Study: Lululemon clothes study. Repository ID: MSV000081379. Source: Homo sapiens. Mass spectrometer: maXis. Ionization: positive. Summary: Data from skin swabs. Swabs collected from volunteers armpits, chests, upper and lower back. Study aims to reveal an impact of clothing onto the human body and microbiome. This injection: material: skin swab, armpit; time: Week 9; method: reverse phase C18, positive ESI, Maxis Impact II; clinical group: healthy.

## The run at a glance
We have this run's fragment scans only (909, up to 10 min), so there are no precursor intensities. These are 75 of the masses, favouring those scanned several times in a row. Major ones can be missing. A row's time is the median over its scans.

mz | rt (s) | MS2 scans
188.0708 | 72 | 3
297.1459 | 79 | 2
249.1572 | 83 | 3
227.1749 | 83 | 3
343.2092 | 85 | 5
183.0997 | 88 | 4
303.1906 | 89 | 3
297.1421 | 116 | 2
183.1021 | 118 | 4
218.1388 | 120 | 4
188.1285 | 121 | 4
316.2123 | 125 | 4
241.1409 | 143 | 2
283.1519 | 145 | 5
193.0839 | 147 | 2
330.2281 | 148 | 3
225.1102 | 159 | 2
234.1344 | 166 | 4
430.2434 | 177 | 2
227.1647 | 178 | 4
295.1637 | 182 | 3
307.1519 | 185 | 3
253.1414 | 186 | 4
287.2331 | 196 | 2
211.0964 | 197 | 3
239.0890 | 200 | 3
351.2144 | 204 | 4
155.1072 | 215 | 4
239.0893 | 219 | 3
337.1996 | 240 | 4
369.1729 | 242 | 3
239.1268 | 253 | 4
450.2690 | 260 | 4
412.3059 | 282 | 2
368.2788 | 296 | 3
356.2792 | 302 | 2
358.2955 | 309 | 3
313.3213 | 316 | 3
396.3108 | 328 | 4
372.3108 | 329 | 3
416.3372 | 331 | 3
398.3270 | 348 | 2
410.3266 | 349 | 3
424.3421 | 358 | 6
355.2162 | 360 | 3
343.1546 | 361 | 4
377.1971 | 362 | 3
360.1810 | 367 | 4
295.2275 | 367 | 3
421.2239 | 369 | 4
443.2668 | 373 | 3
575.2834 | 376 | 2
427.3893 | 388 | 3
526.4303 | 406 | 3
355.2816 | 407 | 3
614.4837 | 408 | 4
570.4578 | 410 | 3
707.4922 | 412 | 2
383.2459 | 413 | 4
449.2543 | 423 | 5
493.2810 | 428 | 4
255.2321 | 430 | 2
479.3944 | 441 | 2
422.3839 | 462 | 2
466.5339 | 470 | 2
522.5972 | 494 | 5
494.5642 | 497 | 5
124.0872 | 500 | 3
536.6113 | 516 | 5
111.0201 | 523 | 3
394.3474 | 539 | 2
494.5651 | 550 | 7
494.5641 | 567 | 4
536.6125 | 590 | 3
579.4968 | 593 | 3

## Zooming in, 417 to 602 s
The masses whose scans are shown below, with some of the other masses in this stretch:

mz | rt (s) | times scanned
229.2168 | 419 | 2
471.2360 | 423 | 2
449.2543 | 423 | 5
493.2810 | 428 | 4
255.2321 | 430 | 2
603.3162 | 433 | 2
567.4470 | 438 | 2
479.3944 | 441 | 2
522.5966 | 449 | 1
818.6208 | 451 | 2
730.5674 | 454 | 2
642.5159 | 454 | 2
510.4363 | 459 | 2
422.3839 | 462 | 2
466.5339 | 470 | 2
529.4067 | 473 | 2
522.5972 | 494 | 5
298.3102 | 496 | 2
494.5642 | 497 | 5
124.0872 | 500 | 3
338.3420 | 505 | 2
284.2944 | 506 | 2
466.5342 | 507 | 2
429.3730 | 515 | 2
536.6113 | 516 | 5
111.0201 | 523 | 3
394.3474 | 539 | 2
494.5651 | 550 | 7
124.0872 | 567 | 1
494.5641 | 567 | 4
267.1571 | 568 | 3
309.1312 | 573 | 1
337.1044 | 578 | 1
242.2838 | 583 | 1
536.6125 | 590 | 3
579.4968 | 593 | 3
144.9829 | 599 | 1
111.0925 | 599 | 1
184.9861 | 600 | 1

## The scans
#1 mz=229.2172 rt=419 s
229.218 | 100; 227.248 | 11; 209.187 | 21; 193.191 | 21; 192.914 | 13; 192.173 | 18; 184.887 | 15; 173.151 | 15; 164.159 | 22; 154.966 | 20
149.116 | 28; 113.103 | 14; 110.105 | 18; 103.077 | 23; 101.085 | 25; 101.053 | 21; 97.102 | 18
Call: Tentative composition C14H29O2+. A better scan would help confirm this. Much of the strong signal is not assigned to this ion.

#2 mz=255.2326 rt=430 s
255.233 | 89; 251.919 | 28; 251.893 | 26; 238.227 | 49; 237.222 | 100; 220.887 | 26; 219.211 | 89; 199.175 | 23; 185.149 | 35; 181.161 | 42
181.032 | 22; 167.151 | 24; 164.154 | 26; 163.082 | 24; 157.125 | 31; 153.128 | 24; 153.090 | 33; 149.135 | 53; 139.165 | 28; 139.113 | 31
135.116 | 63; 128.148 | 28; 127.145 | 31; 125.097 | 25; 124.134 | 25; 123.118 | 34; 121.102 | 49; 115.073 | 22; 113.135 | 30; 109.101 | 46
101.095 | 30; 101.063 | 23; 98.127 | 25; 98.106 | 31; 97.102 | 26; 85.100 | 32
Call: The ion is C16H31O2+. (p = 0.97).
Peak assignments:
m/z 255.233 precursor
m/z 237.222 C16H29O+ (loss of H2O)
m/z 219.211 C16H27+ (loss of 2 H2O)
m/z 181.161 C12H21O+ (loss of C4H10O)
m/z 153.128 C10H17O+
m/z 139.113 C9H15O+
m/z 135.116 C10H15+
m/z 125.097 C8H13O+
m/z 123.118 C9H15+
m/z 121.102 C9H13+
m/z 109.101 C8H13+
m/z 101.095 C6H13O+
m/z 97.102 C7H13+
m/z 85.100 C6H13+

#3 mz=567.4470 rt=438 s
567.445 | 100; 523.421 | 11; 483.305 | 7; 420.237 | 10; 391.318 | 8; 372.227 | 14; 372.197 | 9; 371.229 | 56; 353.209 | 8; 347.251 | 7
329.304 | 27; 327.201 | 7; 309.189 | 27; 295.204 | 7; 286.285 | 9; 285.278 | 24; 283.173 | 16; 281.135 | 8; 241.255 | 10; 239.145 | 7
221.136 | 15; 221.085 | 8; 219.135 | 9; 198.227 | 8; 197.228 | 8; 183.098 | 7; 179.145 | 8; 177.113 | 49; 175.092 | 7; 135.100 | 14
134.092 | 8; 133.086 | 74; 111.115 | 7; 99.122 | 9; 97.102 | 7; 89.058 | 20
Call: C30H63O9+; most likely C30H62O9 as [M+H]+. No structure assigned. (p = 0.90).
Peak assignments:
m/z 567.445 precursor
m/z 523.421 C28H59O8+ (loss of C2H4O)
m/z 371.229 C16H35O9+
m/z 329.304 C20H41O3+
m/z 327.201 C14H31O8+
m/z 295.204 C21H27O+
m/z 285.278 C18H37O2+
m/z 241.255 C16H33O+
m/z 239.145 C17H19O+
m/z 221.136 C10H21O5+
m/z 197.228 C14H29+
m/z 179.145 C12H19O+
m/z 177.113 C8H17O4+
m/z 135.100 C6H15O3+
m/z 133.086 C6H13O3+
m/z 97.102 C7H13+
m/z 89.058 C4H9O2+
Possible structures for C30H62O9 [M+H]+ (probability):
CCCCCCCCCCCCCCOCCOCCOCCOCCOCCOCCOCCOCCO: 0.49
none of these: 0.51

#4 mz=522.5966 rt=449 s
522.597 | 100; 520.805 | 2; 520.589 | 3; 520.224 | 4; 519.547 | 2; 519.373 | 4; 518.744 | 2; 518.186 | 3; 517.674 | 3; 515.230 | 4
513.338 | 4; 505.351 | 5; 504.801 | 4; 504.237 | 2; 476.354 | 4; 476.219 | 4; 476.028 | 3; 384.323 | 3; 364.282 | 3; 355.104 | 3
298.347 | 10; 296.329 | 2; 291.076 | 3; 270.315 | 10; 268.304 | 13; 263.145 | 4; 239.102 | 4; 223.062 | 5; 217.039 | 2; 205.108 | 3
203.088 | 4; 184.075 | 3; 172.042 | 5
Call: Tentative composition C36H76N+.

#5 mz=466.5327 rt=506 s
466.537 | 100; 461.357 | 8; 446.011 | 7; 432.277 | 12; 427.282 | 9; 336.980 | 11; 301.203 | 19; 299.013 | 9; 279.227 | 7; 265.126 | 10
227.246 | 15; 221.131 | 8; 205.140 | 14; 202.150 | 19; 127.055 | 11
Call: Tentative composition C32H68N+. A better scan would help confirm this.

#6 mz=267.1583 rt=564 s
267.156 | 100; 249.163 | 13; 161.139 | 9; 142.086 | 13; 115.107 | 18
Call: Tentative composition C15H23O4+. A better scan would help confirm this.

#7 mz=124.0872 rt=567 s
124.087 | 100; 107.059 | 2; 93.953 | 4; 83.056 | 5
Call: The ion is C6H10N3+. A better scan would help confirm this.

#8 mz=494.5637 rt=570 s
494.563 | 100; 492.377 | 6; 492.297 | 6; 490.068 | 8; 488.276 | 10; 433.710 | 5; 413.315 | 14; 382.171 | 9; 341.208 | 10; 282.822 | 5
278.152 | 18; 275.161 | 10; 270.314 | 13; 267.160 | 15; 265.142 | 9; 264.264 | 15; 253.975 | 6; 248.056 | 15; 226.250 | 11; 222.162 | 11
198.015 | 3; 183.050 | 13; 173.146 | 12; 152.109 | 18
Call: Tentative composition C34H72N+. A better scan would help confirm this. Much of the strong signal is not assigned to this ion.

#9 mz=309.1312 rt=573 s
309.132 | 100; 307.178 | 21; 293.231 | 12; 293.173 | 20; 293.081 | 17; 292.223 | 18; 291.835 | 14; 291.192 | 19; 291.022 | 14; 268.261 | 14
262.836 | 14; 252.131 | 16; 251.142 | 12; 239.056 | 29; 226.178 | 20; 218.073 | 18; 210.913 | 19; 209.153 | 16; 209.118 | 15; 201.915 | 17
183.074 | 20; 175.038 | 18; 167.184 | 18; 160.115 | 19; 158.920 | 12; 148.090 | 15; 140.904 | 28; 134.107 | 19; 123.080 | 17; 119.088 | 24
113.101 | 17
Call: The ion is C14H22NaO6+. This ion alone may not settle the call. Much of the strong signal is not assigned to this ion.

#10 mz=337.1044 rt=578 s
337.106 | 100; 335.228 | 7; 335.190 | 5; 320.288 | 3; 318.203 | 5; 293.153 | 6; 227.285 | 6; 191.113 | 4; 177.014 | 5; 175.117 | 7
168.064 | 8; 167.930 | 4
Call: Tentative composition C18H18NaO5+. This ion alone may not settle the call.

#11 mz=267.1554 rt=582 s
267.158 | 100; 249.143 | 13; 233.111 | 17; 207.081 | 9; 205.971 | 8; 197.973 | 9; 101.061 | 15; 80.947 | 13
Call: Tentative composition C13H24NaO4+. A better scan would help confirm this.

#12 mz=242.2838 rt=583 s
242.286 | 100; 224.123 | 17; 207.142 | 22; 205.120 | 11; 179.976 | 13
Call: Tentative composition C16H36N+.

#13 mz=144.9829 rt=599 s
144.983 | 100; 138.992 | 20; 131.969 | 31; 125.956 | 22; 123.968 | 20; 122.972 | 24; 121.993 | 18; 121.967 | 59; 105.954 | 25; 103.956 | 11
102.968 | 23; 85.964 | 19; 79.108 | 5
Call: Tentative composition C5H2N2NaS+. Much of the strong signal is not assigned to this ion.

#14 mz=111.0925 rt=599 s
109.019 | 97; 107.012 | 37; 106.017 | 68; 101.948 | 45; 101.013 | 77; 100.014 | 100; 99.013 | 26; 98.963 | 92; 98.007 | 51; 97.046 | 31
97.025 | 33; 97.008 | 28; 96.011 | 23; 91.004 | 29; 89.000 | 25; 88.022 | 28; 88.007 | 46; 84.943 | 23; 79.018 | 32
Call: Tentative composition C6H11N2+. A better scan would help confirm this. Much of the strong signal is not assigned to this ion.

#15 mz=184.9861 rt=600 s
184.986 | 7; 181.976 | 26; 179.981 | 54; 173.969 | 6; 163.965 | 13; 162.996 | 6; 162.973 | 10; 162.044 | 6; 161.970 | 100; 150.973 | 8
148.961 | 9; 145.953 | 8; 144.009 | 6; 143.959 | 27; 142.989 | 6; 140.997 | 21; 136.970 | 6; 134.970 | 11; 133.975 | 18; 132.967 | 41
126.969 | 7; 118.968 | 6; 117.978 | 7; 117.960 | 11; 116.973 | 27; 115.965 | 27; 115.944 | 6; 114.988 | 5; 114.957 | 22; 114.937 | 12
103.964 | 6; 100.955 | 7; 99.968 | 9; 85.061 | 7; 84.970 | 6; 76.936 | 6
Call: Reads as inorganic or metal-containing ion. (p = 0.80)

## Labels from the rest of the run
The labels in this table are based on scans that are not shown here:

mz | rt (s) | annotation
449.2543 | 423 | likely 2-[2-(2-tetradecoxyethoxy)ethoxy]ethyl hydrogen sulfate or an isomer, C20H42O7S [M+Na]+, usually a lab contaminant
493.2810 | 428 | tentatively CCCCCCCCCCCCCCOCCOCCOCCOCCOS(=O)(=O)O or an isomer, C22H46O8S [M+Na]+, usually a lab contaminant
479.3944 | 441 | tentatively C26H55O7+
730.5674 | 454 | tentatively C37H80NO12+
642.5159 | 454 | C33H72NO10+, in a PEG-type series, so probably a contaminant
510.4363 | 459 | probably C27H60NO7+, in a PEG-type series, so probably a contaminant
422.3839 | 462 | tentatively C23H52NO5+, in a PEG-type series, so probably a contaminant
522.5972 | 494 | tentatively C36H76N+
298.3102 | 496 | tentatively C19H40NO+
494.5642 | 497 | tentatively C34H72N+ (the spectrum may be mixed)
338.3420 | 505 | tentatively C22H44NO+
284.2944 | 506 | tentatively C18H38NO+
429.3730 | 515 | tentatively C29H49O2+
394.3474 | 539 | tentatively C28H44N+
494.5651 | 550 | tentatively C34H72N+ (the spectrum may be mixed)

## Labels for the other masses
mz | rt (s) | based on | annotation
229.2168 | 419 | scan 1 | tentatively C14H29O2+ (the spectrum may be mixed)
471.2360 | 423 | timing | probably [M+2Na-H]+ of the molecule that gives 449.2543 (C20H42O7S), usually a lab contaminant
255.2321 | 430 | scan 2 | C16H31O2+
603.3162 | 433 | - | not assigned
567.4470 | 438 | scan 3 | probably C30H62O9 [M+H]+
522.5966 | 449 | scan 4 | tentatively C36H76N+
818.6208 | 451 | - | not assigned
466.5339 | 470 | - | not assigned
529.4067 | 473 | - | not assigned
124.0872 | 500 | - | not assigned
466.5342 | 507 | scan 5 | tentatively C32H68N+
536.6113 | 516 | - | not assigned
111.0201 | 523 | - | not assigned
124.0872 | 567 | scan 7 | probably C6H10N3+
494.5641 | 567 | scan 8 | tentatively C34H72N+ (the spectrum may be mixed)
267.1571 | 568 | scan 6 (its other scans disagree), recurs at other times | tentatively C15H23O4+ (perhaps background, or a peak's tail)
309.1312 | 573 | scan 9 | probably C14H22NaO6+ (the spectrum may be mixed)
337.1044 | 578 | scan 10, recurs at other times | tentatively C18H18NaO5+ (perhaps background, or a peak's tail)
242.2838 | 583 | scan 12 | tentatively C16H36N+
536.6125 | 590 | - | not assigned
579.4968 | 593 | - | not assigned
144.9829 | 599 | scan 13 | tentatively C5H2N2NaS+ (the spectrum may be mixed)
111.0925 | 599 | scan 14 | tentatively C6H11N2+ (the spectrum may be mixed)
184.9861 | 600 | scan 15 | probably an inorganic or metal-containing ion

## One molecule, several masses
- At 423 s, 2 masses probably come from one molecule, likely 2-[2-(2-tetradecoxyethoxy)ethoxy]ethyl hydrogen sulfate or an isomer (C20H42O7S), usually a lab contaminant: 449.2543 [M+Na]+ and 471.2360 [M+2Na-H]+.